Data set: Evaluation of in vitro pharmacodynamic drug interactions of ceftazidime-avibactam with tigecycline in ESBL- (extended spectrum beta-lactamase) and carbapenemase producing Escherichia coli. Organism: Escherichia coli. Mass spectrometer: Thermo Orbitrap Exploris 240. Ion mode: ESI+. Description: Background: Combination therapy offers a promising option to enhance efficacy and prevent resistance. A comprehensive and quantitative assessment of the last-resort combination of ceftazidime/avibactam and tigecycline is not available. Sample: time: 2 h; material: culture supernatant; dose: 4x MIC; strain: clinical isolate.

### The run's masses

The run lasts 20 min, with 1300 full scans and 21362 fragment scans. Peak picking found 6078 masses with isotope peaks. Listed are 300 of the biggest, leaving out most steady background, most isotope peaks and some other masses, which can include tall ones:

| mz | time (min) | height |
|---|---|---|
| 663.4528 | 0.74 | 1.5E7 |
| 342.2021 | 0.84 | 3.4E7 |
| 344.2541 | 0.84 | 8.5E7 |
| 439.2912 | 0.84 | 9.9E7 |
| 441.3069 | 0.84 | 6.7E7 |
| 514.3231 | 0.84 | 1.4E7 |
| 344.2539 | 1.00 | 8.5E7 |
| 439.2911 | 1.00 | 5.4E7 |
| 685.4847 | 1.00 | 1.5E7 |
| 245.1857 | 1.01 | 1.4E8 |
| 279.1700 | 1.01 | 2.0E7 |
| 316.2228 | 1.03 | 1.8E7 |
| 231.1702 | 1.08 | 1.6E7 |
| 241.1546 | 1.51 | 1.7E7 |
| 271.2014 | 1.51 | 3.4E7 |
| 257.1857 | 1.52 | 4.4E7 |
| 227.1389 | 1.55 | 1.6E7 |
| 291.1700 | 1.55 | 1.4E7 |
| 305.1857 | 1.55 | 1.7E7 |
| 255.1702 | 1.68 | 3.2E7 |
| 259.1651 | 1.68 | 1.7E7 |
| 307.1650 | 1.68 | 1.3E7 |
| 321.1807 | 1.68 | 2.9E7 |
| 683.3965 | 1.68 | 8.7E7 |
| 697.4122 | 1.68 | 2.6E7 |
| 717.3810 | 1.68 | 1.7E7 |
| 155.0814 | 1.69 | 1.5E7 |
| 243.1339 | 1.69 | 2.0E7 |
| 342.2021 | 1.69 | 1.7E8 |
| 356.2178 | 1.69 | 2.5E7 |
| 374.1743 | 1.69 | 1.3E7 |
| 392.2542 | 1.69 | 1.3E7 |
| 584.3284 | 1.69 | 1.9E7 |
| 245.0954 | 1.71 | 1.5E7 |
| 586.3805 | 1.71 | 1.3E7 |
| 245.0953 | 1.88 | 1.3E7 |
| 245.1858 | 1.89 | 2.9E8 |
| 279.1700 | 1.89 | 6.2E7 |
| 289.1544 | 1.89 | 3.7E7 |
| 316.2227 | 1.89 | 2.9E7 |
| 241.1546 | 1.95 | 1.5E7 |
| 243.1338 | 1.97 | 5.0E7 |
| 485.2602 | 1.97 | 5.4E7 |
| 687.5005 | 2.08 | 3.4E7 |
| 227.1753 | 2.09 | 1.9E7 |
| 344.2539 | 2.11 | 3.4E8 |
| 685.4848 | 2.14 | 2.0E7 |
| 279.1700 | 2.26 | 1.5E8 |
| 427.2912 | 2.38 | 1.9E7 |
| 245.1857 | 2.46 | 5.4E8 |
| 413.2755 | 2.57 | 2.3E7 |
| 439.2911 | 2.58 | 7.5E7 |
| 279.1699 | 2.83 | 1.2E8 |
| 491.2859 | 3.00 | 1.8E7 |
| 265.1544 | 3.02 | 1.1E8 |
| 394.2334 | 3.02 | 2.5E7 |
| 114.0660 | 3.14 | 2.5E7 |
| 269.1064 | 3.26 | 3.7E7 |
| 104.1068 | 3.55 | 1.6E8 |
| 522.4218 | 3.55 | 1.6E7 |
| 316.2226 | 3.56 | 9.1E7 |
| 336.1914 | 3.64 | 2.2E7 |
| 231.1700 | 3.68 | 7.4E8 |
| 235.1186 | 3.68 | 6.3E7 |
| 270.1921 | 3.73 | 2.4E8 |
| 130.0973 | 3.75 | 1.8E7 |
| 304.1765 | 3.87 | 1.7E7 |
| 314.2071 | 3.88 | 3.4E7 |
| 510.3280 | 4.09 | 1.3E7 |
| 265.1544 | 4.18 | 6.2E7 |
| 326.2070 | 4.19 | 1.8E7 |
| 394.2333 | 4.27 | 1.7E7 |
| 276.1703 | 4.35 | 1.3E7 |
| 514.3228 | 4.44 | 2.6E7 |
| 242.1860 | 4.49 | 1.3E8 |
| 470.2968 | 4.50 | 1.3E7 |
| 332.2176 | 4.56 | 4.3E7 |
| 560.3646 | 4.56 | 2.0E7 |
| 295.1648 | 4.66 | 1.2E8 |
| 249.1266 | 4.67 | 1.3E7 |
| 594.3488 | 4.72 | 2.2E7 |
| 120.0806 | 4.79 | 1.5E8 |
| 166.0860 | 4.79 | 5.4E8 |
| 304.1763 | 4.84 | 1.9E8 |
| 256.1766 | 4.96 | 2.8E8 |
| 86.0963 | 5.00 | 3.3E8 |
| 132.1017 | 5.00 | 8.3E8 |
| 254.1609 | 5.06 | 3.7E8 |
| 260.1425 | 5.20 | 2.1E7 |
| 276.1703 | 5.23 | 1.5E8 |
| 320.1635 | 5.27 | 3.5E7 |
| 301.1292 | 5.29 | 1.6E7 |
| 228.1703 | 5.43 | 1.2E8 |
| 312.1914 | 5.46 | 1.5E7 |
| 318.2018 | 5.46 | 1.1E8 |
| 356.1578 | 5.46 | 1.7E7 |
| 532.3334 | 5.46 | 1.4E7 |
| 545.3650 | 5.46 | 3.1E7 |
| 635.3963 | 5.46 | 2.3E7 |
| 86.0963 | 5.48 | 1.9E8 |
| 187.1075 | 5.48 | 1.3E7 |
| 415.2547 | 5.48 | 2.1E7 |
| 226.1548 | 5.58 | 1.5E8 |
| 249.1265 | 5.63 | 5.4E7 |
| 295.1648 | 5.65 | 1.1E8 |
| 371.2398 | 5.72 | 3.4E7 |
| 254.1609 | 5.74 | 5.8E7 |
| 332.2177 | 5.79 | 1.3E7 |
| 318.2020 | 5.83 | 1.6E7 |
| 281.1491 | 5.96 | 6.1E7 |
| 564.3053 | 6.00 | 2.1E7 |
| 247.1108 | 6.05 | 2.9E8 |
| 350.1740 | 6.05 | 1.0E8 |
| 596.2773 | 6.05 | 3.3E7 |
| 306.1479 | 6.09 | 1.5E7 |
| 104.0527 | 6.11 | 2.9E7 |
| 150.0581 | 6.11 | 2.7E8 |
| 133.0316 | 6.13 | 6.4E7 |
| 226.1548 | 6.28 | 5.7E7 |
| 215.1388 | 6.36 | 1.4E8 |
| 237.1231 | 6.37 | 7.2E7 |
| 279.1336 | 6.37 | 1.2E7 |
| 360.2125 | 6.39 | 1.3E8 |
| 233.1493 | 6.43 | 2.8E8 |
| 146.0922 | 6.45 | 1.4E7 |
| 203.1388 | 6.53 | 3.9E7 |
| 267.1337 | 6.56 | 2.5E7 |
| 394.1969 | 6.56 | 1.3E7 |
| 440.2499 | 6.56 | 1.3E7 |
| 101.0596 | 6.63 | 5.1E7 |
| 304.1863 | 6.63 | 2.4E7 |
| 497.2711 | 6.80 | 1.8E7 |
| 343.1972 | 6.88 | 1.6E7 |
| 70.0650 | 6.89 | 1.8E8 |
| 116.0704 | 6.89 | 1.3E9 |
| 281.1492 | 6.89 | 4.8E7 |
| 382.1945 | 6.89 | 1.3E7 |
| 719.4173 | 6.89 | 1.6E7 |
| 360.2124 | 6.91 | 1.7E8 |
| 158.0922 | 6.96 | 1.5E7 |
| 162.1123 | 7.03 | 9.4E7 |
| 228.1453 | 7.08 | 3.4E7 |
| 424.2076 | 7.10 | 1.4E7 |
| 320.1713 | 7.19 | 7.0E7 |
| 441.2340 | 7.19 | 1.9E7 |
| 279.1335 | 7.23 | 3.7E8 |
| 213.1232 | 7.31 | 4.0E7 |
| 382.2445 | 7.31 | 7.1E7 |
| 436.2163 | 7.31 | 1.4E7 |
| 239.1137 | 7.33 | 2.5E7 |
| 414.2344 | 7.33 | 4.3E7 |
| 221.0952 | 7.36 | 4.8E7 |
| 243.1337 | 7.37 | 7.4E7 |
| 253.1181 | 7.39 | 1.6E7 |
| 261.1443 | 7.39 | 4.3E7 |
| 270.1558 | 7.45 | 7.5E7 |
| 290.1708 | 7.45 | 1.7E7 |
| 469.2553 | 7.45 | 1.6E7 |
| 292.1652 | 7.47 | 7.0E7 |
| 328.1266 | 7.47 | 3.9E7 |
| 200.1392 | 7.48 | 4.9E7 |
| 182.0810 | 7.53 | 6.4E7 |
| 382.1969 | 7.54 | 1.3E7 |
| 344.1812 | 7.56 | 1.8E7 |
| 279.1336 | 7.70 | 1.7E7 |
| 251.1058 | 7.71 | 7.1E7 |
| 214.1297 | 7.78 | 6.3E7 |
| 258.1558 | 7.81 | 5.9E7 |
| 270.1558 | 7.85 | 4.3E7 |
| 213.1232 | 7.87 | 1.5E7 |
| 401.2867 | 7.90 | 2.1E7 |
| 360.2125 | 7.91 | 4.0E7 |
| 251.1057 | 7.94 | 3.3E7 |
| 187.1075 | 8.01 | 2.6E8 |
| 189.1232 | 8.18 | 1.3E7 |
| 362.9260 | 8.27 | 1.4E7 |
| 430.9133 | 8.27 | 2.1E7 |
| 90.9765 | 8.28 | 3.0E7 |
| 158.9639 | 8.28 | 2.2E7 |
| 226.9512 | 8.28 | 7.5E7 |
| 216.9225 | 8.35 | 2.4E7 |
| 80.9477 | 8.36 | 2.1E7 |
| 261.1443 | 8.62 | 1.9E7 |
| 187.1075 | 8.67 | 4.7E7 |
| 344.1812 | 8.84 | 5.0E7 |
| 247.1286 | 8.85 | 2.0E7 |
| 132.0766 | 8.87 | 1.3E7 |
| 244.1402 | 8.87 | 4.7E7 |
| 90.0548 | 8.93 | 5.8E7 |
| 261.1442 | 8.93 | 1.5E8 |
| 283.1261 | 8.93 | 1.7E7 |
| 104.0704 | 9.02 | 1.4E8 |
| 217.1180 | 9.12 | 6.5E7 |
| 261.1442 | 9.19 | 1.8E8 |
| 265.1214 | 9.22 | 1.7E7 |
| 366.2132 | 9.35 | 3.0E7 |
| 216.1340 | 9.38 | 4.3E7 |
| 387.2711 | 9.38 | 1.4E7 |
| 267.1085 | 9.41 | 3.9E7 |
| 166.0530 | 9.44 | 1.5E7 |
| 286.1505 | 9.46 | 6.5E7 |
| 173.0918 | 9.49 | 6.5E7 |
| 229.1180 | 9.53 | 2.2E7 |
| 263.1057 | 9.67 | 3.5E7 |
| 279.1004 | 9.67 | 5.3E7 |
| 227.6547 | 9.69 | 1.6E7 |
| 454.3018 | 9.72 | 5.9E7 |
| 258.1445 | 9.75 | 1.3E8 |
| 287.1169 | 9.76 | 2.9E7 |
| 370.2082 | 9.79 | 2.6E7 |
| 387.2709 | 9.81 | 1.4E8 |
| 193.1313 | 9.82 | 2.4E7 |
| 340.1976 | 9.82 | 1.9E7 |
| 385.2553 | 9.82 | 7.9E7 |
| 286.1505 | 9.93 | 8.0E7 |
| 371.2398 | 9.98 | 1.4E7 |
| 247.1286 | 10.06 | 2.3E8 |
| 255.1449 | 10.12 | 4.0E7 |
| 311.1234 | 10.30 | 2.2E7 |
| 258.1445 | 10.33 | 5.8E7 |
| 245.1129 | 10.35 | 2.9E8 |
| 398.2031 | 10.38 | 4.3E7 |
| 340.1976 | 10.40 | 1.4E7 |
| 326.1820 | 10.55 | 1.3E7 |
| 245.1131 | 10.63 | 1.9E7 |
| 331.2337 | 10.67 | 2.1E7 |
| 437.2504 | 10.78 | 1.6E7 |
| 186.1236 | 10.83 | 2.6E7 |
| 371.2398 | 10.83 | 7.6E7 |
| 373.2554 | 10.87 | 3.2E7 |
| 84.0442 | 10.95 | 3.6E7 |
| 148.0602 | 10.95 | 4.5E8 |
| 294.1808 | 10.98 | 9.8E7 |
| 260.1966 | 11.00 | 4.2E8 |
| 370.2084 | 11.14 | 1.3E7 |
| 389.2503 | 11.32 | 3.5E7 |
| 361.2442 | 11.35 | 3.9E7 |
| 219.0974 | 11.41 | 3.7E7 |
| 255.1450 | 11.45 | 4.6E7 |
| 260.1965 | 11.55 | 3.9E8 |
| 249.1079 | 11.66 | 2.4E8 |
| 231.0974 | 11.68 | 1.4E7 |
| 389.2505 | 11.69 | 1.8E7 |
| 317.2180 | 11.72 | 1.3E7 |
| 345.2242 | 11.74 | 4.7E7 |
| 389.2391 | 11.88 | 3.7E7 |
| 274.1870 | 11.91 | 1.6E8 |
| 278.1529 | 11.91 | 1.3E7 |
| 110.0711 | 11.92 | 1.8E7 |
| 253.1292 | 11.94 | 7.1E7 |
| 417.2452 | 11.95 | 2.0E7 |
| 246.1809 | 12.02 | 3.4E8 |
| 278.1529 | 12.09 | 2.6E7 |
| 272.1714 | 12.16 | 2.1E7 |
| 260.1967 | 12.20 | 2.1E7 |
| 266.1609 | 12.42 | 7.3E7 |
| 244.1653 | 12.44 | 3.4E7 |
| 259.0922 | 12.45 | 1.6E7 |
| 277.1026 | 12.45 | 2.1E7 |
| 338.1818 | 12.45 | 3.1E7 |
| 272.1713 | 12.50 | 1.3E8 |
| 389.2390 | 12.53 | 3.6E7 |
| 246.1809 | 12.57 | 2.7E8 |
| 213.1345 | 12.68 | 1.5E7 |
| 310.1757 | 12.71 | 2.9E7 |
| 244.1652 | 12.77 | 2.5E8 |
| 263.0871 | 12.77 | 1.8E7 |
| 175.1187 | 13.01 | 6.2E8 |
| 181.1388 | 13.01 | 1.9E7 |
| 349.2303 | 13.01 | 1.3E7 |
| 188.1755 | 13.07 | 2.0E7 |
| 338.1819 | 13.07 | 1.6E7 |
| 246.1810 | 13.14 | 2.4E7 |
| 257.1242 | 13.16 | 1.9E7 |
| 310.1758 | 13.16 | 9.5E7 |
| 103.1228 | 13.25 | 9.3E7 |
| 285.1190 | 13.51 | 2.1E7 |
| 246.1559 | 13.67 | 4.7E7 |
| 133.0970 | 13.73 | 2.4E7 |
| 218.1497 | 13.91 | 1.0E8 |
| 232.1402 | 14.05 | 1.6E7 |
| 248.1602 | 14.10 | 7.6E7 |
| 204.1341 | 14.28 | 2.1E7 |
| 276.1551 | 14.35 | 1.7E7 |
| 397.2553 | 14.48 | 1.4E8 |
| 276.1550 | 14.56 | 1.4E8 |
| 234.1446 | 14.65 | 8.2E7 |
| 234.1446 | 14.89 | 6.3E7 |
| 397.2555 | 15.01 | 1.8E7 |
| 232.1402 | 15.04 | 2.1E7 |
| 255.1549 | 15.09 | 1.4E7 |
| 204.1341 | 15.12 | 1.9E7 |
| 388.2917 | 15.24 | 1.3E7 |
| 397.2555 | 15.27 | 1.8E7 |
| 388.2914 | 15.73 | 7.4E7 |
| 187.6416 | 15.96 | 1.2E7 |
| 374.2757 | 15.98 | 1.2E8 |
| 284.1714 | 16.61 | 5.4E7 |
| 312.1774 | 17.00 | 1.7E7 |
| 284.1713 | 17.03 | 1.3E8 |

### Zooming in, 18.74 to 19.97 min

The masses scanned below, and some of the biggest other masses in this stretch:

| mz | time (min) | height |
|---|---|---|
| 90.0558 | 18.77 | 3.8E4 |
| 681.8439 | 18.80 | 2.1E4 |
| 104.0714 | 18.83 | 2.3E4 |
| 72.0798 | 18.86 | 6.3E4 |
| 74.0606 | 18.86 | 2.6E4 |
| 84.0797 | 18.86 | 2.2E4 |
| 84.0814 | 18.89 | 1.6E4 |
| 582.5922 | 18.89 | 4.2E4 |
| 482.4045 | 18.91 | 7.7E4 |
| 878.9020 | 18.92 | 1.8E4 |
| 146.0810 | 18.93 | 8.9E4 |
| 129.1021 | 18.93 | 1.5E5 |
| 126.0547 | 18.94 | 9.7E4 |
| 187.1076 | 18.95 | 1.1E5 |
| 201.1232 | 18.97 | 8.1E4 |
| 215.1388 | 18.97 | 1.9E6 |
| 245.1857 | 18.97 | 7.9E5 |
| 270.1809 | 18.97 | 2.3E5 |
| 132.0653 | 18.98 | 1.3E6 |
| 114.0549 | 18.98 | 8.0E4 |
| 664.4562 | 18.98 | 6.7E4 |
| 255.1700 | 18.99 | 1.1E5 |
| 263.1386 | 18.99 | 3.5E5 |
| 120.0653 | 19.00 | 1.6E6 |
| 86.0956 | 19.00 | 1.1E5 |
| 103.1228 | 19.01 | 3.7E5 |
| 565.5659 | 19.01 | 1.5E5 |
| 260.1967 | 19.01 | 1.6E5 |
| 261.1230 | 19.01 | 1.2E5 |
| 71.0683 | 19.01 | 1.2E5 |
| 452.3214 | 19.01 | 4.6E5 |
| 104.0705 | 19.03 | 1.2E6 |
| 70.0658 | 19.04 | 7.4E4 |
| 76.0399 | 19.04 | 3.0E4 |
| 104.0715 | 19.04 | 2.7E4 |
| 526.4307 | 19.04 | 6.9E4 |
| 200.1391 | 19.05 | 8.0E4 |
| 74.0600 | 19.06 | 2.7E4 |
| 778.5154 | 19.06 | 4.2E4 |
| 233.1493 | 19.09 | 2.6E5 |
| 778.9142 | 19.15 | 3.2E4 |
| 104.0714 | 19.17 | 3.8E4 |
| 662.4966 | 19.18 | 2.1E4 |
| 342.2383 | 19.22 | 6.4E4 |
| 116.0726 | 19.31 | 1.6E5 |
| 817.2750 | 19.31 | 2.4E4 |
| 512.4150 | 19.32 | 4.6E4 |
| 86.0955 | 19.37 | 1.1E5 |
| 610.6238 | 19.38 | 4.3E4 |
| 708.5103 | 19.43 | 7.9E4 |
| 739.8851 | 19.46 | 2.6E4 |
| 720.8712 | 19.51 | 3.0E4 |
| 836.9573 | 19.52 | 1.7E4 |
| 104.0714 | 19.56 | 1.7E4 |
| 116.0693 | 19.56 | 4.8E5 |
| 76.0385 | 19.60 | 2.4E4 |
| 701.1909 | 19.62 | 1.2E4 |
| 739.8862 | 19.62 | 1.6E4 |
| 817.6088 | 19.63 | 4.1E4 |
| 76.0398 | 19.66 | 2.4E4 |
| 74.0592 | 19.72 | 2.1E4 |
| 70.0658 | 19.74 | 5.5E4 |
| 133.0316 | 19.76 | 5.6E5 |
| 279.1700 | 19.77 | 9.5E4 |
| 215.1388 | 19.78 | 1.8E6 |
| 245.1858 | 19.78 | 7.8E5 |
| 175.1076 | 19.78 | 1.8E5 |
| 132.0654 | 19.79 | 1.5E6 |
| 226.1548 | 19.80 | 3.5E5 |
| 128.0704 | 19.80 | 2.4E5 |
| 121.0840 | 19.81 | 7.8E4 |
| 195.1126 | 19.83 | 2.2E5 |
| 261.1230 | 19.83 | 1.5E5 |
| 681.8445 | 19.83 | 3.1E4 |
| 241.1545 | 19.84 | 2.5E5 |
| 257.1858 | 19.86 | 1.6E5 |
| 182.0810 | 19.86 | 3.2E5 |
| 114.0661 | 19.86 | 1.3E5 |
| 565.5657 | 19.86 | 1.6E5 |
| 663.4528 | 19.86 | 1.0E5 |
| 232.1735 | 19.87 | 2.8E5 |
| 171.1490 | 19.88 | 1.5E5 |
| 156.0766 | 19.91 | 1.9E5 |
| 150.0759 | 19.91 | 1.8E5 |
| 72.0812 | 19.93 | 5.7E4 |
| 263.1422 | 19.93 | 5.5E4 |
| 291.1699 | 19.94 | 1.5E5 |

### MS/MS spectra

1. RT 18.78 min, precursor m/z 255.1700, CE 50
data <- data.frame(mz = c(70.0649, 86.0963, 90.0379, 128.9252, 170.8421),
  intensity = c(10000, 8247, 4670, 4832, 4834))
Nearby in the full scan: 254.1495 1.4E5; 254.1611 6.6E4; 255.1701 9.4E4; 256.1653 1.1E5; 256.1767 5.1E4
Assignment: C13H23N2O3+; most likely C13H22N2O3 as [M+H]+. No structure assigned.
Assigned peaks:
86.0963: C5H12N+
70.0649: C4H8N+

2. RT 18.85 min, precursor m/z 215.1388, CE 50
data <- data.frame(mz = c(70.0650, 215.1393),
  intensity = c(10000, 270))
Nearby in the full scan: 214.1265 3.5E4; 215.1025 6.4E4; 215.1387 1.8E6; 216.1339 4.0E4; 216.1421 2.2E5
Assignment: [M+H]+ of C10H18N2O3; probably H-Pro-Val-OH, CC(C)C(NC(=O)C1CCCN1)C(=O)O or a near isomer. Class: Carboxylic acids and derivatives.
Assigned peaks:
215.1393: C10H19N2O3+ precursor
70.0650: C4H8N+

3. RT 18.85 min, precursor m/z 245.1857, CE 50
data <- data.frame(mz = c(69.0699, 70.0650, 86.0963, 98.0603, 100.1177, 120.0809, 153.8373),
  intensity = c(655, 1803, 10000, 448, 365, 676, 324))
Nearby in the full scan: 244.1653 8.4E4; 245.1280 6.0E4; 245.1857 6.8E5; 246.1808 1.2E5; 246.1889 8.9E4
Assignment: [M+H]+ of C12H24N2O3; a weak lead is H-Leu-Ile-OH, CCC(C)C(NC(=O)C(N)CC(C)C)C(=O)O or something close to it. Class: Carboxylic acids and derivatives.
Assigned peaks:
120.0809: C8H10N+
98.0603: C5H8NO+
86.0963: C5H12N+
70.0650: C4H8N+
69.0699: C5H9+

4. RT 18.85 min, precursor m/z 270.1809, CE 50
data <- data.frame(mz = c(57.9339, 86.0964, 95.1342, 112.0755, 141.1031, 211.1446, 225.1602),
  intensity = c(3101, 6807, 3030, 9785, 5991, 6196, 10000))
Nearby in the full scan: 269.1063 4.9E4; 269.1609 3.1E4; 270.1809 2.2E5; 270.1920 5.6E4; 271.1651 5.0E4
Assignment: Composition C13H24N3O3+; not identified further. Class: Carboxylic acids and derivatives. A better scan would help confirm this.
Assigned peaks:
225.1602: C12H21N2O2+ loss of CH3NO
211.1446: C11H19N2O2+ loss of C2H5NO
141.1031: C7H13N2O+
112.0755: C6H10NO+
86.0964: C5H12N+

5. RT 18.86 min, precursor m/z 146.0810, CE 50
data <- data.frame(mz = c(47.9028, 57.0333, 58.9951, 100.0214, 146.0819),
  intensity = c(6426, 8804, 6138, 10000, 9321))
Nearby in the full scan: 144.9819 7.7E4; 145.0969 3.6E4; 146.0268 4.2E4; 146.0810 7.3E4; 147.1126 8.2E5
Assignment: Tentative composition C6H12NO3+.

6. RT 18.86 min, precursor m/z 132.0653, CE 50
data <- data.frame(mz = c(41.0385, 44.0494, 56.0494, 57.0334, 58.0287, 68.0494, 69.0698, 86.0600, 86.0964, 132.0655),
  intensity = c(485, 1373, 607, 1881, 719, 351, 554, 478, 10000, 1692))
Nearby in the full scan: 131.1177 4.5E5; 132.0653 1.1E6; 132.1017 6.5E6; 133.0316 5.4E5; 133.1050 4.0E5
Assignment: Composition C5H10NO3+; not identified further. Much of the strong signal is not assigned to this ion. The spectrum may be mixed.

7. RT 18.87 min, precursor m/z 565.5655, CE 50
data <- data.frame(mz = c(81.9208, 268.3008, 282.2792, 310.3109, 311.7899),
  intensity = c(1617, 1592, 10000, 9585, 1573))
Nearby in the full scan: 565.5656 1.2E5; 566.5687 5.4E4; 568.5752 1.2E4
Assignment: Tentative composition C36H73N2O2+.
Assigned peaks:
310.3109: C20H40NO+
282.2792: C18H36NO+
Structure candidates for C36H72N2O2 [M+H]+, most likely first:
N-[2-(hexadecanoylamino)ethyl]octadecanamide, CCCCCCCCCCCCCCCCCC(=O)NCCNC(=O)CCCCCCCCCCCCCCC: 37%
other: 63%

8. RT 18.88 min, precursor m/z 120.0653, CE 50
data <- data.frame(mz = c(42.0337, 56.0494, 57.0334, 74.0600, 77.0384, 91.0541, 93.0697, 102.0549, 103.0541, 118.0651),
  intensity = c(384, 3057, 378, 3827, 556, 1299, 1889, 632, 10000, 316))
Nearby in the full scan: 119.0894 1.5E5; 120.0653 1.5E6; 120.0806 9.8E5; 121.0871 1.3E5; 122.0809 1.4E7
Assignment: Composition C4H10NO3+; not identified further.

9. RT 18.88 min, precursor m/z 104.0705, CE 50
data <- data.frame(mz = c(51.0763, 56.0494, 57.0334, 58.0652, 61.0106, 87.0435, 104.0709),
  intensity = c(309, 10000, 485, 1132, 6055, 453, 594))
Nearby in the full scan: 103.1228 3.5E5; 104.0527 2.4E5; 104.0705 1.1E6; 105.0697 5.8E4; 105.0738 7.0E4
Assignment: C4H10NO2+; most likely C4H9NO2 as [M+H]+. No structure assigned.
Assigned peaks:
104.0709: C4H10NO2+ precursor
87.0435: C4H7O2+ loss of NH3
58.0652: C3H8N+ loss of CH2O2
57.0334: C3H5O+ loss of CH5NO
56.0494: C3H6N+ loss of CH4O2
Structure candidates for C4H9NO2 [M+H]+, most likely first:
(3-aminooxetan-3-yl)methanol, NC1(CO)COC1: 11%
other: 89%

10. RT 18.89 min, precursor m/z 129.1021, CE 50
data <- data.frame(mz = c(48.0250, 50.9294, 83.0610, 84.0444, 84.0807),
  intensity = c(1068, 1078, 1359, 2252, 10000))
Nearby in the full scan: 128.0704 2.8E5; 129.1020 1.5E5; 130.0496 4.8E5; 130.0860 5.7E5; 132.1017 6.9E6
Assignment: C6H13N2O+; most likely C6H12N2O as [M+H]+. No structure assigned. Class: Carboxylic acids and derivatives.
Assigned peaks:
84.0807: C5H10N+ loss of CH3NO
84.0444: C4H6NO+ loss of C2H7N
83.0610: C4H7N2+ loss of C2H6O
Structure candidates for C6H12N2O [M+H]+, most likely first:
NC1CCCCNC1=O: 18%
other: 82%

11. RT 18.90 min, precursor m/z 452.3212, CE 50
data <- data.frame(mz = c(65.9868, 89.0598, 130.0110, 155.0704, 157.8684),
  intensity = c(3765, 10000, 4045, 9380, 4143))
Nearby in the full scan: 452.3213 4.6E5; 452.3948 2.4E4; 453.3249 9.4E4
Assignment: [M+NH4]+ of C22H42O8; best candidate, uncertain: Bis[2-(2-butoxyethoxy)ethyl] hexandioate, CCCCOCCOCCOC(=O)CCCCC(=O)OCCOCCOCCCC. A better scan would help confirm this.
Assigned peaks:
155.0704: C8H11O3+
89.0598: C4H9O2+
Structure candidates for C22H42O8 [M+NH4]+, most likely first:
Bis[2-(2-butoxyethoxy)ethyl] hexandioate, CCCCOCCOCCOC(=O)CCCCC(=O)OCCOCCOCCCC: 68%
bis[2-[2-(2-methylpropoxy)ethoxy]ethyl] hexanedioate, CC(C)COCCOCCOC(=O)CCCCC(=O)OCCOCCOCC(C)C: 4%
other: 28%

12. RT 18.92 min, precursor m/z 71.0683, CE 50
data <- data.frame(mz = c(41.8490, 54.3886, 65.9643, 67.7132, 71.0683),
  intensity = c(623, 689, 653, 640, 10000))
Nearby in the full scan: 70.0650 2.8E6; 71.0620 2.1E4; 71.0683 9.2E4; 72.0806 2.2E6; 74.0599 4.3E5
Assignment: Composition C4H8N+; not identified further. The selected precursor is its M+1 isotope peak.

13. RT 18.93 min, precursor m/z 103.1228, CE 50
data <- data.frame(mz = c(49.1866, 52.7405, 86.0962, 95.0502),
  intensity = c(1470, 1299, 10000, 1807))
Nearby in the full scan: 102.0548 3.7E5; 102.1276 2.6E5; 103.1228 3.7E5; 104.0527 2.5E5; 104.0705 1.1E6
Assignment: C5H15N2+; most likely C5H14N2 as [M+H]+. No structure assigned. Class: Organonitrogen compounds.
Assigned peaks:
86.0962: C5H12N+ loss of NH3
Structure candidates for C5H14N2 [M+H]+, most likely first:
Cadaverine, NCCCCCN: 12%
other: 88%

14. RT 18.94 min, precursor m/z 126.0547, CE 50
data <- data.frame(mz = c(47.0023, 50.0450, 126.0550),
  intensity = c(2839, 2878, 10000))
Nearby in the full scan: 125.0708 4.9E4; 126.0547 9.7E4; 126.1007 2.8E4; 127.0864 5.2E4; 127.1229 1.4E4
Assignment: Composition C6H8NO2+; not identified further. A better scan would help confirm this.

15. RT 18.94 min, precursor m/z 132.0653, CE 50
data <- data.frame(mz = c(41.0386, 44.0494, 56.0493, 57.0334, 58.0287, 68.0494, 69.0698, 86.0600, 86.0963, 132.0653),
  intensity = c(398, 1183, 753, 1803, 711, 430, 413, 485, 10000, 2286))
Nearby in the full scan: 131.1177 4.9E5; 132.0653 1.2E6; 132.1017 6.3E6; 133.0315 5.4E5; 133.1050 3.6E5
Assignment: Composition C5H10NO3+; not identified further. Much of the strong signal is not assigned to this ion. The spectrum may be mixed.

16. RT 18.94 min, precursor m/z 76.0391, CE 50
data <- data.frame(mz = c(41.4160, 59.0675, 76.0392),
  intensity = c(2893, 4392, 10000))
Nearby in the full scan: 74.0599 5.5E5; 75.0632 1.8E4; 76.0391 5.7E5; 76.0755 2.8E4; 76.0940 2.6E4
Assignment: Tentative composition C2H6NO2+. A better scan would help confirm this.

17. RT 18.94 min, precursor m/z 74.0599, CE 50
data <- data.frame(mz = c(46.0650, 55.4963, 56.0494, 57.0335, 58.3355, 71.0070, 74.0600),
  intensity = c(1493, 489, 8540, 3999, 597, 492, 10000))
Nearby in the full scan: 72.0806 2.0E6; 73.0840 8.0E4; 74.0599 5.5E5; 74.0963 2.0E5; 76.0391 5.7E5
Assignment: C3H8NO+; most likely C3H7NO as [M+H]+. No structure assigned.
Assigned peaks:
74.0600: C3H8NO+ precursor
57.0335: C3H5O+ loss of NH3
56.0494: C3H6N+ loss of H2O
46.0650: C2H8N+ loss of CO
Structure candidates for C3H7NO [M+H]+, most likely first:
Aminoacetone, CC(=O)CN: 39%
Propanamide, CCC(N)=O: 9%
2-aminoprop-2-en-1-ol, C=C(N)CO: 3%
other: 49%

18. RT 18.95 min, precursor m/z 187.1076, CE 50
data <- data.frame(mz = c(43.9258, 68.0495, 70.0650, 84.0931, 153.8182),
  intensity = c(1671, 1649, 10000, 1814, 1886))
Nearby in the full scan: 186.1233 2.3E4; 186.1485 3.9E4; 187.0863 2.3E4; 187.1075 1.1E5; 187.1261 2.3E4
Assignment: C8H15N2O3+; most likely C8H14N2O3 as [M+H]+. No structure assigned.
Assigned peaks:
70.0650: C4H8N+
68.0495: C4H6N+
Structure candidates for C8H14N2O3 [M+H]+, most likely first:
Methyl prolylglycinate, COC(=O)CNC(=O)C1CCCN1: 28%
Alanyl-proline, CC(N)C(=O)N1CCCC1C(=O)O: 11%
H-pro-ala-oh, CC(NC(=O)C1CCCN1)C(=O)O: 4%
other: 57%

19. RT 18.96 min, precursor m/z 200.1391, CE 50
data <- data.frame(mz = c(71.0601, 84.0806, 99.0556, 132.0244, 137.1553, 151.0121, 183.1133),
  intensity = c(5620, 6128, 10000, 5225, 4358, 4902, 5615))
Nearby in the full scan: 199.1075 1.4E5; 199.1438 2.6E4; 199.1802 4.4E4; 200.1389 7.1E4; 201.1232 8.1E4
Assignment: Tentative composition C9H18N3O2+.
Assigned peaks:
183.1133: C9H15N2O2+ loss of NH3
99.0556: C4H7N2O+
84.0806: C5H10N+
71.0601: C3H7N2+

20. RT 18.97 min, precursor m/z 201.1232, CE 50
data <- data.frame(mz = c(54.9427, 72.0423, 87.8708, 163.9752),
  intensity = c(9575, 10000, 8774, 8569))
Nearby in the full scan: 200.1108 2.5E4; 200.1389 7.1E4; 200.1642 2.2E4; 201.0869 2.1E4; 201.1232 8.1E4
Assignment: Tentative composition C9H17N2O3+. A better scan would help confirm this. Much of the strong signal is not assigned to this ion.

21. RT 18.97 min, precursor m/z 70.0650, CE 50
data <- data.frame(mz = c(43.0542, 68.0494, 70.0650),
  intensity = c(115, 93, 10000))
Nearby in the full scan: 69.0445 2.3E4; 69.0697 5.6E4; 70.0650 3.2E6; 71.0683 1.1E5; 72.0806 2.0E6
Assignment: Composition C4H8N+; not identified further.
Assigned peaks:
70.0650: C4H8N+ precursor
43.0542: C3H7+ loss of HCN

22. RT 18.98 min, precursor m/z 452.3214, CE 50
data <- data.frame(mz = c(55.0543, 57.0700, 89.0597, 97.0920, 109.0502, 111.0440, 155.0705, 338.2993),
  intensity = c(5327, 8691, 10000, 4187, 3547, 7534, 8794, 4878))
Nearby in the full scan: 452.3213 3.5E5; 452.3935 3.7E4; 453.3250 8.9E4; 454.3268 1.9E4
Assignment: [M+NH4]+ of C22H42O8; probably Bis[2-(2-butoxyethoxy)ethyl] hexandioate, CCCCOCCOCCOC(=O)CCCCC(=O)OCCOCCOCCCC or a near isomer.
Assigned peaks:
155.0705: C8H11O3+
111.0440: C6H7O2+
109.0502: C3H9O4+
89.0597: C4H9O2+
57.0700: C4H9+
55.0543: C4H7+
Structure candidates for C22H42O8 [M+NH4]+, most likely first:
Bis[2-(2-butoxyethoxy)ethyl] hexandioate, CCCCOCCOCCOC(=O)CCCCC(=O)OCCOCCOCCCC: 44%
other: 56%

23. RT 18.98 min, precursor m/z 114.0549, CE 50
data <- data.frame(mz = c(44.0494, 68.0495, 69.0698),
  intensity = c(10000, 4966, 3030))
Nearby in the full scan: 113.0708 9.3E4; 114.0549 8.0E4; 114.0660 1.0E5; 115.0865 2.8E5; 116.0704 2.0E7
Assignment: C5H8NO2+; most likely C5H7NO2 as [M+H]+. No structure assigned. Class: Carboxylic acids and derivatives. The spectrum may be mixed.
Assigned peaks:
68.0495: C4H6N+ loss of CH2O2
44.0494: C2H6N+ loss of C3H2O2
Structure candidates, most likely first:
1-Pyrroline-5-carboxylic acid, O=C(O)C1CCC=N1 as [M+H]+: 11%
Acetic acid, 2-(prop-2-ynylamino)-, C#CCNCC(=O)O as [M+H]+: 6%
Propargylglycine, C#CCC(N)C(=O)O as [M+H]+: 6%
4-hydroxyproline, O=C(O)C1CC(O)CN1 as [M+H-H2O]+: 3%
other: 74%

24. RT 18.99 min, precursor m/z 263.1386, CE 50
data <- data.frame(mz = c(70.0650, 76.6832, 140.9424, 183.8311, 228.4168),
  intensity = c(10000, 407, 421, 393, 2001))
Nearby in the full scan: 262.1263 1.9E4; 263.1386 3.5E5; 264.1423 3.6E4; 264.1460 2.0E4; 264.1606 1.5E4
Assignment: Tentative composition C14H19N2O3+.
Assigned peaks:
70.0650: C4H8N+
Structure candidates for C14H18N2O3 [M+H]+, most likely first:
Prolylyphenylalanine, O=C(O)C(Cc1ccccc1)NC(=O)C1CCCN1: 29%
other: 71%

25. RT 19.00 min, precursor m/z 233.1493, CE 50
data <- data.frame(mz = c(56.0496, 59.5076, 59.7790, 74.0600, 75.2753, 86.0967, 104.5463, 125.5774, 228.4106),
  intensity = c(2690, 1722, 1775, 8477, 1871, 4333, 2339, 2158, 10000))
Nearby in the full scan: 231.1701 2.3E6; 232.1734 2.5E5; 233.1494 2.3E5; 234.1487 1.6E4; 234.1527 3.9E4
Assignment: C10H21N2O4+; most likely C10H20N2O4 as [M+H]+. No structure assigned. Much of the strong signal is not assigned to this ion.

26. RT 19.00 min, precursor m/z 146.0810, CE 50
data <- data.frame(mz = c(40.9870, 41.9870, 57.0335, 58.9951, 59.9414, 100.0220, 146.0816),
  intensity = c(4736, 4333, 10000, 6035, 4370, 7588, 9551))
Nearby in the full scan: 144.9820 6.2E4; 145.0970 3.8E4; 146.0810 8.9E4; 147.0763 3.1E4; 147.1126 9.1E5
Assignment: Tentative composition C6H12NO3+.

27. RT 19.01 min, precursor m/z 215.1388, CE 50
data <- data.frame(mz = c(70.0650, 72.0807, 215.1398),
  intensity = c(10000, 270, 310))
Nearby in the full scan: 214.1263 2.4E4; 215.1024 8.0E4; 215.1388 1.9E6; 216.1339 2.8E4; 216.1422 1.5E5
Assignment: [M+H]+ of C10H18N2O3; probably H-Pro-Val-OH, CC(C)C(NC(=O)C1CCCN1)C(=O)O or a near isomer. Class: Carboxylic acids and derivatives.
Assigned peaks:
215.1398: C10H19N2O3+ precursor
70.0650: C4H8N+

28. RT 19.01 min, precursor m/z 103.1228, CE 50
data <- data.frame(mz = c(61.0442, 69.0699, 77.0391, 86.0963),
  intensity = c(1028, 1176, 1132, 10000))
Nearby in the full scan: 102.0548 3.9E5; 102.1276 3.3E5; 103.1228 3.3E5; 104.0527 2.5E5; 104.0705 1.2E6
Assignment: [M+H]+ of C5H14N2, probably Cadaverine, NCCCCCN. Class: Organonitrogen compounds.
Assigned peaks:
86.0963: C5H12N+ loss of NH3
Structure candidates for C5H14N2 [M+H]+, most likely first:
Cadaverine, NCCCCCN: 86%
other: 14%

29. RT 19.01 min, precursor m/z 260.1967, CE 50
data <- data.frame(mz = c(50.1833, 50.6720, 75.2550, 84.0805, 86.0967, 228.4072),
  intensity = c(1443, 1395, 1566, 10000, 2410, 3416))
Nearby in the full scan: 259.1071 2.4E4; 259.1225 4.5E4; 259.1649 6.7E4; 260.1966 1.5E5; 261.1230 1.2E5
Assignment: C12H26N3O3+; most likely C12H25N3O3 as [M+H]+. No structure assigned. Class: Carboxylic acids and derivatives.
Assigned peaks:
86.0967: C5H12N+
84.0805: C5H10N+

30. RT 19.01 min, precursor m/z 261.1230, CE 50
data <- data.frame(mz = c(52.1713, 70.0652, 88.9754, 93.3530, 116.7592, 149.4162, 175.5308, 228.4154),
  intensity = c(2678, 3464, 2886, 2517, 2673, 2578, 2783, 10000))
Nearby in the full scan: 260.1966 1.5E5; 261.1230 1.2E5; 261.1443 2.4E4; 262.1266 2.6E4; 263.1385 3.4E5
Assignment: Composition C14H17N2O3+; not identified further. A better scan would help confirm this. Much of the strong signal is not assigned to this ion.

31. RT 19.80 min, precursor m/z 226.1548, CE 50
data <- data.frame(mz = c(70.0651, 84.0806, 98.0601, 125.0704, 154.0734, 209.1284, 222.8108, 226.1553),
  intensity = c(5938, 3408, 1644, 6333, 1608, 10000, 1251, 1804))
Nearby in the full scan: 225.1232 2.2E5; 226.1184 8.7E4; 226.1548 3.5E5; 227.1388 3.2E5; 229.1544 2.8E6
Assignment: C11H20N3O2+; most likely C11H19N3O2 as [M+H]+. No structure assigned. Class: Carboxylic acids and derivatives.
Assigned peaks:
226.1553: C11H20N3O2+ precursor
209.1284: C11H17N2O2+ loss of NH3
154.0734: C7H10N2O2+•
125.0704: C6H9N2O+
98.0601: C5H8NO+
84.0806: C5H10N+
70.0651: C4H8N+

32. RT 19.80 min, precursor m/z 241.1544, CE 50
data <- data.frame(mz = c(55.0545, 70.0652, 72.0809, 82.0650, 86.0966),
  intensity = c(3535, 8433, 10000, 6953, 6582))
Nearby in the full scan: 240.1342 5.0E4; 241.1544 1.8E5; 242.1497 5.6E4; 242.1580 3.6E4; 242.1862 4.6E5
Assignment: C12H21N2O3+; most likely C12H20N2O3 as [M+H]+. No structure assigned. Class: Carboxylic acids and derivatives.
Assigned peaks:
86.0966: C5H12N+
82.0650: C5H8N+
72.0809: C4H10N+
70.0652: C4H8N+
55.0545: C4H7+

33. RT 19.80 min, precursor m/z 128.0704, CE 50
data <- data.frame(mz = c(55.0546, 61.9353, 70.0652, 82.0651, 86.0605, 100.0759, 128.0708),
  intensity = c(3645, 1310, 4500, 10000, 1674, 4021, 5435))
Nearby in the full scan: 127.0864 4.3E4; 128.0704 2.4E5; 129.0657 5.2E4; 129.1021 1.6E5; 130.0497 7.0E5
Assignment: Composition C6H10NO2+; not identified further.
Assigned peaks:
128.0708: C6H10NO2+ precursor
100.0759: C5H10NO+ loss of CO
86.0605: C4H8NO+ loss of C2H2O
82.0651: C5H8N+ loss of CH2O2
70.0652: C4H8N+ loss of C2H2O2
55.0546: C4H7+ loss of C2H3NO2

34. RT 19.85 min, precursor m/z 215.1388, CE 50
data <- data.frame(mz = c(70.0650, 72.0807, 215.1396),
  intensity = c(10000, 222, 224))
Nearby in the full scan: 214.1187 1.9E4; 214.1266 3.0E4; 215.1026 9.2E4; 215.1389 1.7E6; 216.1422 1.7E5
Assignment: [M+H]+ of C10H18N2O3; a weak lead is H-Pro-Val-OH, CC(C)C(NC(=O)C1CCCN1)C(=O)O or something close to it. Class: Carboxylic acids and derivatives.
Assigned peaks:
215.1396: C10H19N2O3+ precursor
70.0650: C4H8N+
Structure candidates for C10H18N2O3 [M+H]+, most likely first:
H-Pro-Val-OH, CC(C)C(NC(=O)C1CCCN1)C(=O)O: 36%
other: 64%

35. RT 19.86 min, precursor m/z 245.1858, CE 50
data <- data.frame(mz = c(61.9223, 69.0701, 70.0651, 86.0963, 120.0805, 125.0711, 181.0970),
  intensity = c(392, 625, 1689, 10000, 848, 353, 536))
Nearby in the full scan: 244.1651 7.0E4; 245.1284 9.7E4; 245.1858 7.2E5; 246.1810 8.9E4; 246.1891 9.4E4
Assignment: [M+H]+ of C12H24N2O3; a weak lead is H-Leu-Ile-OH, CCC(C)C(NC(=O)C(N)CC(C)C)C(=O)O or something close to it. Class: Carboxylic acids and derivatives.
Assigned peaks:
120.0805: C8H10N+
86.0963: C5H12N+
70.0651: C4H8N+
69.0701: C5H9+

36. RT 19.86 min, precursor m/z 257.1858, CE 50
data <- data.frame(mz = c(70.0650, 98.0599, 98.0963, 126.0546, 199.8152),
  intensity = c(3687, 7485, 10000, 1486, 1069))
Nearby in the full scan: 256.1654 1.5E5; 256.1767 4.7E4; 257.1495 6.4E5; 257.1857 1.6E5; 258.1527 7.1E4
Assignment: Tentative composition C13H25N2O3+. The spectrum may be mixed.
Assigned peaks:
126.0546: C6H8NO2+
98.0963: C6H12N+
98.0599: C5H8NO+
70.0650: C4H8N+

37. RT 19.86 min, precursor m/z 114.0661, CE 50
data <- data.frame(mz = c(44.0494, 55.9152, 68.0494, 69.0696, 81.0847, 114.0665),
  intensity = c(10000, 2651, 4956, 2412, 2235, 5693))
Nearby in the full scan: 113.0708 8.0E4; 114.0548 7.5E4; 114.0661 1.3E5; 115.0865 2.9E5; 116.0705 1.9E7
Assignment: C4H8N3O+; most likely C4H7N3O as [M+H]+. No structure assigned.

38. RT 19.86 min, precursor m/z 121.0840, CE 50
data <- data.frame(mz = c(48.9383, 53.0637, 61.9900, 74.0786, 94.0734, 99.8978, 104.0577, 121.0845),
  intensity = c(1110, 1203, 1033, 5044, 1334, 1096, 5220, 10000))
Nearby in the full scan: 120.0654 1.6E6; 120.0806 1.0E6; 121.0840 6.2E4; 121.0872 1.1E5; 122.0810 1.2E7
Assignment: Tentative composition C8H10N+. The selected precursor is its M+1 isotope peak. The spectrum may be mixed.

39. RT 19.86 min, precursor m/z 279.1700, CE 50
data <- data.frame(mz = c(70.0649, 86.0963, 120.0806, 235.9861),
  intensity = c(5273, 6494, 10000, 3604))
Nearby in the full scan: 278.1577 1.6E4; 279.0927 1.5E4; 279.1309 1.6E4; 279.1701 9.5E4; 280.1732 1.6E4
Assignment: C15H23N2O3+; most likely C15H22N2O3 as [M+H]+. No structure assigned. Class: Carboxylic acids and derivatives.
Assigned peaks:
120.0806: C8H10N+
86.0963: C5H12N+
70.0649: C4H8N+
Structure candidates for C15H22N2O3 [M+H]+, most likely first:
H-Leu-Phe-OH, CC(C)CC(N)C(=O)NC(Cc1ccccc1)C(=O)O: 28%
H-Ile-Phe, CCC(C)C(N)C(=O)NC(Cc1ccccc1)C(=O)O: 3%
other: 69%

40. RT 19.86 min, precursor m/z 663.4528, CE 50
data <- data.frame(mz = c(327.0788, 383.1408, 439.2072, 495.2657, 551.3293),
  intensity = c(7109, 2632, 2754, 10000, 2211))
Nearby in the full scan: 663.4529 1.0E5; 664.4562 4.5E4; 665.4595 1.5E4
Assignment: [M+H]+ of C42H63O4P; a weak lead is Tris(2,4-di-tert-butylphenyl)phosphate, CC(C)(C)c1ccc(OP(=O)(Oc2ccc(C(C)(C)C)cc2C(C)(C)C)Oc2ccc(C(C)(C)C)cc2C(C)(C)C)c(C(C)(C)C)c1 or something close to it. Class: Organic phosphoric acids and derivatives.
Assigned peaks:
551.3293: C34H48O4P+
495.2657: C30H40O4P+
383.1408: C22H24O4P+
327.0788: C18H16O4P+
Structure candidates for C42H63O4P [M+H]+, most likely first:
Tris(2,4-di-tert-butylphenyl)phosphate, CC(C)(C)c1ccc(OP(=O)(Oc2ccc(C(C)(C)C)cc2C(C)(C)C)Oc2ccc(C(C)(C)C)cc2C(C)(C)C)c(C(C)(C)C)c1: 42%
other: 58%

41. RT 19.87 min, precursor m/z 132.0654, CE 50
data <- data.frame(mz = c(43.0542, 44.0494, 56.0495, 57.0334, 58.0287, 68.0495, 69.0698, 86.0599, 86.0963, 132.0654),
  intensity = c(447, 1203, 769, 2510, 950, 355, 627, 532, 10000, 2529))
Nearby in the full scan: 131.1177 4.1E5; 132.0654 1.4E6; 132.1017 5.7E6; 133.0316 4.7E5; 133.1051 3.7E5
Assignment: Composition C5H10NO3+; not identified further. Much of the strong signal is not assigned to this ion. The spectrum may be mixed.

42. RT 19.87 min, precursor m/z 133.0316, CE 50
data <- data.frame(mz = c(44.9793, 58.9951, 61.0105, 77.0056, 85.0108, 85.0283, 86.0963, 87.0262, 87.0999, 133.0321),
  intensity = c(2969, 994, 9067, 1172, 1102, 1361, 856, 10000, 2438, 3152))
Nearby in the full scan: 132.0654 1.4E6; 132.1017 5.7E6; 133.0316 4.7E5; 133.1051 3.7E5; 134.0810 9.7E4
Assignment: C5H9O2S+; most likely C5H8O2S as [M+H]+. No structure assigned. The spectrum may be mixed.
Assigned peaks:
133.0321: C5H9O2S+ precursor
87.0262: C4H7S+ loss of CH2O2
85.0283: C4H5O2+ loss of CH4S
85.0108: C4H5S+ loss of CH4O2
77.0056: C2H5OS+ loss of C3H4O
61.0105: C2H5S+ loss of C3H4O2
58.9951: C2H3S+ loss of C3H6O2
44.9793: CHS+ loss of C4H8O2
Structure candidates for C5H8O2S [M+H]+, most likely first:
3-methylsulfanyloxolan-2-one, CSC1CCOC1=O: 19%
other: 81%

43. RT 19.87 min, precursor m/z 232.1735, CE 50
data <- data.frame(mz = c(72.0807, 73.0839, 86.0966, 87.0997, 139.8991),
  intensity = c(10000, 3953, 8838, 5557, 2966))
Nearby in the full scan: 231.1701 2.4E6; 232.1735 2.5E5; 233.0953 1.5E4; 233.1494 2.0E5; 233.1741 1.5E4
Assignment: [M+H]+ of C11H22N2O3; a weak lead is ValylIsoleucine, CCC(C)C(NC(=O)C(N)C(C)C)C(=O)O or something close to it. Class: Carboxylic acids and derivatives. The selected precursor is its M+1 isotope peak.

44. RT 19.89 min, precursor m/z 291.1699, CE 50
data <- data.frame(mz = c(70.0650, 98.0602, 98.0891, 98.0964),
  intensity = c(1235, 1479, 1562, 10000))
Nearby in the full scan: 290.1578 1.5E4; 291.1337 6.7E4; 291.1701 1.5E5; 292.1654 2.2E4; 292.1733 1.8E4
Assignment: [M+H]+ of C16H22N2O3; a weak lead is ethyl piperidinoacetylaminobenzoate, CCOC(=O)c1ccc(NC(=O)CN2CCCCC2)cc1 or something close to it. Class: Benzene and substituted derivatives.
Assigned peaks:
98.0964: C6H12N+
98.0602: C5H8NO+
70.0650: C4H8N+
Structure candidates for C16H22N2O3 [M+H]+, most likely first:
ethyl piperidinoacetylaminobenzoate, CCOC(=O)c1ccc(NC(=O)CN2CCCCC2)cc1: 42%
CN1CCCCC1C(=O)NC(Cc1ccccc1)C(=O)O: 5%
other: 53%

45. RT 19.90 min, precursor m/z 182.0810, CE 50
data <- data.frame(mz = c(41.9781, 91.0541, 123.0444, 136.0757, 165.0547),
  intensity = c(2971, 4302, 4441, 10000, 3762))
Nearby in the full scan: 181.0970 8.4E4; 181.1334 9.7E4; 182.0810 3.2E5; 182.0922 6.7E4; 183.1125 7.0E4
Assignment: [M+H]+ of C9H11NO3; a weak lead is Tyrosine, NC(Cc1ccc(O)cc1)C(=O)O or something close to it.
Assigned peaks:
165.0547: C9H9O3+ loss of NH3
136.0757: C8H10NO+ loss of CH2O2
123.0444: C7H7O2+ loss of C2H5NO
91.0541: C7H7+ loss of C2H5NO3
Structure candidates for C9H11NO3 [M+H]+, most likely first:
Tyrosine, NC(Cc1ccc(O)cc1)C(=O)O: 43%
3-Hydroxyphenylalanine, NC(Cc1cccc(O)c1)C(=O)O: 5%
o-Tyrosine, NC(Cc1ccccc1O)C(=O)O: 4%
other: 48%

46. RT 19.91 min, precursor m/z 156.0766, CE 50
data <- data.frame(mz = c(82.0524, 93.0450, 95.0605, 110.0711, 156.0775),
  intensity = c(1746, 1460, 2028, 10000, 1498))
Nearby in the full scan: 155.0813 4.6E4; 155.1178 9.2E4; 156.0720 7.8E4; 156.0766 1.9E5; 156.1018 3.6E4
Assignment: C6H10N3O2+; most likely C6H9N3O2 as [M+H]+. No structure assigned.
Assigned peaks:
156.0775: C6H10N3O2+ precursor
110.0711: C5H8N3+ loss of CH2O2
95.0605: C5H7N2+ loss of CH3NO2
93.0450: C5H5N2+ loss of CH5NO2
Structure candidates for C6H9N3O2 [M+H]+, most likely first:
histidine, NC(Cc1c[nH]cn1)C(=O)O: 49%
other: 51%

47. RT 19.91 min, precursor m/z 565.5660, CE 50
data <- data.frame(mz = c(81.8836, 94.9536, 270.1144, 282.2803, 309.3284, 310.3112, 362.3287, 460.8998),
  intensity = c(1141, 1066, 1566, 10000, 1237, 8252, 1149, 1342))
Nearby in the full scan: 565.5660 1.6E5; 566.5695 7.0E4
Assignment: Tentative composition C36H73N2O2+.

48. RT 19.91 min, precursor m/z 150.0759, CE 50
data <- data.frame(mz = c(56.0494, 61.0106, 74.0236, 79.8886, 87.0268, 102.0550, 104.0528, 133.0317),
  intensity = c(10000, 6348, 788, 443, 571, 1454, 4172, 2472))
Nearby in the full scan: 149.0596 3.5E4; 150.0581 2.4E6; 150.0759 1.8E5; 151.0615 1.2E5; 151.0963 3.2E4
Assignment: C5H12NO4+; most likely C5H11NO4 as [M+H]+. No structure assigned. Much of the strong signal is not assigned to this ion. The spectrum may be mixed.

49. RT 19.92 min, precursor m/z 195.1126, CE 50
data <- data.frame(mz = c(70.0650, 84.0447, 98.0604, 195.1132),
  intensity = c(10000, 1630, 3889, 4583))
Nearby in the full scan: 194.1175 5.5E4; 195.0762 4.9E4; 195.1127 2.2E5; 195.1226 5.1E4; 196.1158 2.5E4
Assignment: C10H15N2O2+; most likely C10H14N2O2 as [M+H]+. No structure assigned.
Assigned peaks:
195.1132: C10H15N2O2+ precursor
98.0604: C5H8NO+ loss of C5H7NO
84.0447: C4H6NO+
70.0650: C4H8N+
Structure candidates for C10H14N2O2 [M+H]+, most likely first:
O=C1C2CCCN2C(=O)C2CCCN12: 37%
other: 63%

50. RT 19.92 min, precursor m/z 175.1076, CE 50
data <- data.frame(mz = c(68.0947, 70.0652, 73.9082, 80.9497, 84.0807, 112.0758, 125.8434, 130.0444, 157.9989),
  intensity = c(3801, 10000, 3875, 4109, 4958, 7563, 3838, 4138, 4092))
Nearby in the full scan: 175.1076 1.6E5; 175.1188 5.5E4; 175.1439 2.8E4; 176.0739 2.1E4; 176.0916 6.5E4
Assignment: Composition C7H15N2O3+; not identified further. Much of the strong signal is not assigned to this ion.

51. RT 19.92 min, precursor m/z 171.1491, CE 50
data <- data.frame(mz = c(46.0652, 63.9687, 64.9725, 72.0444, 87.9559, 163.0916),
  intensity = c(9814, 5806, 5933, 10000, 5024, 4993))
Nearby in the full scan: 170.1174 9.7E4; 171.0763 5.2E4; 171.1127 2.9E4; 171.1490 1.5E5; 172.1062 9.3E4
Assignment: C9H19N2O+; most likely C9H18N2O as [M+H]+. No structure assigned. Much of the strong signal is not assigned to this ion.

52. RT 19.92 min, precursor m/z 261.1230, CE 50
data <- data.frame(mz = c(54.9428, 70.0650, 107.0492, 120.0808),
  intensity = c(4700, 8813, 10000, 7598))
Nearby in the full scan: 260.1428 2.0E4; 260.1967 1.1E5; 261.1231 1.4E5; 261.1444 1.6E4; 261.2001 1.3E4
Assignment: [M+H]+ of C14H16N2O3; probably cyclo(tyrosyl-prolyl), O=C1NC(Cc2ccc(O)cc2)C(=O)N2CCCC12 or a near isomer. Class: Carboxylic acids and derivatives.
Assigned peaks:
120.0808: C8H10N+
107.0492: C7H7O+
70.0650: C4H8N+

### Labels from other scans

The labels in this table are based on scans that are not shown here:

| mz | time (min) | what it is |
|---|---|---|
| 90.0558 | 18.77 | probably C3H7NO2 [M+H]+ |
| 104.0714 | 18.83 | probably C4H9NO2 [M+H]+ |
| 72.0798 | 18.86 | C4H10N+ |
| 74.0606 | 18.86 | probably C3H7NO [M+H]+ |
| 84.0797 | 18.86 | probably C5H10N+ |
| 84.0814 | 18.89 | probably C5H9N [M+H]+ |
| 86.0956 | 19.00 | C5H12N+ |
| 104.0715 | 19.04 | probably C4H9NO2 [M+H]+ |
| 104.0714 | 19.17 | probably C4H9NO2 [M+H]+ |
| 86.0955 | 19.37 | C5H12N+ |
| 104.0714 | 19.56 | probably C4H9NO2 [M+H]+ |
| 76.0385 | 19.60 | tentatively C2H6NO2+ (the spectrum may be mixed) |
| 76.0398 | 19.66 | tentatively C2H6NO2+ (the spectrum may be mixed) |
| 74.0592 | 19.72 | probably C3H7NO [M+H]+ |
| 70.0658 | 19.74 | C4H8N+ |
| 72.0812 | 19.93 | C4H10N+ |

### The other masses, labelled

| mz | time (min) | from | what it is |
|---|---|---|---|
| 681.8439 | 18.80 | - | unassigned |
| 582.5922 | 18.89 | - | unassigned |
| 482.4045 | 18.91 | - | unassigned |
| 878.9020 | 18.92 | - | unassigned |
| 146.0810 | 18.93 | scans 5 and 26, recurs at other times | tentatively C6H12NO3+ (perhaps background, or a peak's tail) |
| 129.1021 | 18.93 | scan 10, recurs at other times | probably C6H12N2O [M+H]+ (perhaps background, or a peak's tail) |
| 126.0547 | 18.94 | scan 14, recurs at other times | probably C6H8NO2+ (perhaps background, or a peak's tail) |
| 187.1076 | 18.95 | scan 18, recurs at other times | probably C8H14N2O3 [M+H]+ (perhaps background, or a peak's tail) |
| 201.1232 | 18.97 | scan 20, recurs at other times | tentatively C9H17N2O3+ (the spectrum may be mixed) (perhaps background, or a peak's tail) |
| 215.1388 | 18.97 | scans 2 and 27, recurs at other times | likely H-Pro-Val-OH or an isomer, C10H18N2O3 [M+H]+ (perhaps background, or a peak's tail) |
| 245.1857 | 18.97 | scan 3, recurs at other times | tentatively H-Leu-Ile-OH or an isomer, C12H24N2O3 [M+H]+ (perhaps background, or a peak's tail) |
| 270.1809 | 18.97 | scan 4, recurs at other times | probably C13H24N3O3+ (perhaps background, or a peak's tail) |
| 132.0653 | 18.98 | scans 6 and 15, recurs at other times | probably C5H10NO3+ (the spectrum may be mixed) (perhaps background, or a peak's tail) |
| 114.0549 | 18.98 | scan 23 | probably C5H7NO2 [M+H]+ (the spectrum may be mixed) |
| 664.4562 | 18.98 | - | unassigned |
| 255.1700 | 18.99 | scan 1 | probably C13H22N2O3 [M+H]+ |
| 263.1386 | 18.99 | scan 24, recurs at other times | tentatively C14H19N2O3+ (perhaps background, or a peak's tail) |
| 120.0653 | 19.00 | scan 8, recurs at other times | probably C4H10NO3+ (perhaps background, or a peak's tail) |
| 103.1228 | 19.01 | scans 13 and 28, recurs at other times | likely Cadaverine, C5H14N2 [M+H]+ (perhaps background, or a peak's tail) |
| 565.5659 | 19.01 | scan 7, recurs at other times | tentatively C36H73N2O2+ (perhaps background, or a peak's tail) |
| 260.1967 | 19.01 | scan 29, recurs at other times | probably C12H25N3O3 [M+H]+ (perhaps background, or a peak's tail) |
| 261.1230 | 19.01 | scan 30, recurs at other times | probably C14H17N2O3+ (the spectrum may be mixed) (perhaps background, or a peak's tail) |
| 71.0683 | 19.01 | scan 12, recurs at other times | perhaps an isotope peak of C4H8N+ (perhaps background, or a peak's tail) |
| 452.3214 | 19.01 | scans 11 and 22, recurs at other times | likely Bis[2-(2-butoxyethoxy)ethyl] hexandioate or an isomer, C22H42O8 [M+NH4]+, usually a lab contaminant (perhaps background, or a peak's tail) |
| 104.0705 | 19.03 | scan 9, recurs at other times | probably C4H9NO2 [M+H]+ (perhaps background, or a peak's tail) |
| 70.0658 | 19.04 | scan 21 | C4H8N+ |
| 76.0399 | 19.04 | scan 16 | tentatively C2H6NO2+ |
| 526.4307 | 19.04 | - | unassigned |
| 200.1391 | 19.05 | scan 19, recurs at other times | tentatively C9H18N3O2+ (perhaps background, or a peak's tail) |
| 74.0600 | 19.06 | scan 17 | probably C3H7NO [M+H]+ |
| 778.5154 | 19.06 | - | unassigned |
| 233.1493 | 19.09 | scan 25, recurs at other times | probably C10H20N2O4 [M+H]+ (the spectrum may be mixed) (perhaps background, or a peak's tail) |
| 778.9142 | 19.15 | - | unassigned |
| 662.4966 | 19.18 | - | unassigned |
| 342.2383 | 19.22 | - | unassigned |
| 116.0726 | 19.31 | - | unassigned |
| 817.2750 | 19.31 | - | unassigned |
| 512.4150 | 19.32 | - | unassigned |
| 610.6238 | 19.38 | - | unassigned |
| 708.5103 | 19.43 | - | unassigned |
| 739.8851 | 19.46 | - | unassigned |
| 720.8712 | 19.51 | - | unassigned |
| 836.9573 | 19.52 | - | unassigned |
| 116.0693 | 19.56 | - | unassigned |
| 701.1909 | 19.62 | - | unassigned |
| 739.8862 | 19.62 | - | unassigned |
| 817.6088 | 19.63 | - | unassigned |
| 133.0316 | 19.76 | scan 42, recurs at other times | probably C5H8O2S [M+H]+ (the spectrum may be mixed) (perhaps background, or a peak's tail) |
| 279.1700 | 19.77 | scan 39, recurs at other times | probably C15H22N2O3 [M+H]+ (perhaps background, or a peak's tail) |
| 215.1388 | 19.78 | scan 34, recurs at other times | tentatively H-Pro-Val-OH or an isomer, C10H18N2O3 [M+H]+ (perhaps background, or a peak's tail) |
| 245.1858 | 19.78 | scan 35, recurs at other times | tentatively H-Leu-Ile-OH or an isomer, C12H24N2O3 [M+H]+ (perhaps background, or a peak's tail) |
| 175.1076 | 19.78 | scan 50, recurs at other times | probably C7H15N2O3+ (the spectrum may be mixed) (perhaps background, or a peak's tail) |
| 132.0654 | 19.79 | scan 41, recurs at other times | probably C5H10NO3+ (the spectrum may be mixed) (perhaps background, or a peak's tail) |
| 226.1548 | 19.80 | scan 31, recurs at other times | probably C11H19N3O2 [M+H]+ (perhaps background, or a peak's tail) |
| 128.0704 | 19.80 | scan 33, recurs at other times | C6H10NO2+ (perhaps background, or a peak's tail) |
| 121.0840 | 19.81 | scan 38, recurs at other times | perhaps an isotope peak of C8H10N+ (perhaps background, or a peak's tail) |
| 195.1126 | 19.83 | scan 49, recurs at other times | probably C10H14N2O2 [M+H]+ (perhaps background, or a peak's tail) |
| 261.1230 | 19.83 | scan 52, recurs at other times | likely cyclo(tyrosyl-prolyl) or an isomer, C14H16N2O3 [M+H]+ (perhaps background, or a peak's tail) |
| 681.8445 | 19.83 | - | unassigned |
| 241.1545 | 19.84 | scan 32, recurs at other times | probably C12H20N2O3 [M+H]+ (perhaps background, or a peak's tail) |
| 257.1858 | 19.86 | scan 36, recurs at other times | tentatively C13H25N2O3+ (the spectrum may be mixed) (perhaps background, or a peak's tail) |
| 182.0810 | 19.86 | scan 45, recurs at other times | tentatively Tyrosine or an isomer, C9H11NO3 [M+H]+ (perhaps background, or a peak's tail) |
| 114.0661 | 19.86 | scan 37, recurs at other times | probably C4H7N3O [M+H]+ (perhaps background, or a peak's tail) |
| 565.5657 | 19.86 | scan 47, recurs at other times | tentatively C36H73N2O2+ (perhaps background, or a peak's tail) |
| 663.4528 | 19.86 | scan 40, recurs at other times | tentatively Tris(2,4-di-tert-butylphenyl)phosphate or an isomer, C42H63O4P [M+H]+, usually a lab contaminant (perhaps background, or a peak's tail) |
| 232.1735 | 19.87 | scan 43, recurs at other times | perhaps an isotope peak of C11H23N2O3+ (perhaps background, or a peak's tail) |
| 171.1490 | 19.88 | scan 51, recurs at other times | probably C9H18N2O [M+H]+ (the spectrum may be mixed) (perhaps background, or a peak's tail) |
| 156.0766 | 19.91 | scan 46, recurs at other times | probably C6H9N3O2 [M+H]+ (perhaps background, or a peak's tail) |
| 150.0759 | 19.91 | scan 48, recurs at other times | probably C5H11NO4 [M+H]+ (the spectrum may be mixed) (perhaps background, or a peak's tail) |
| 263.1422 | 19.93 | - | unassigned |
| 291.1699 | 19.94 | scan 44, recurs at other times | tentatively ethyl piperidinoacetylaminobenzoate or an isomer, C16H22N2O3 [M+H]+ (perhaps background, or a peak's tail) |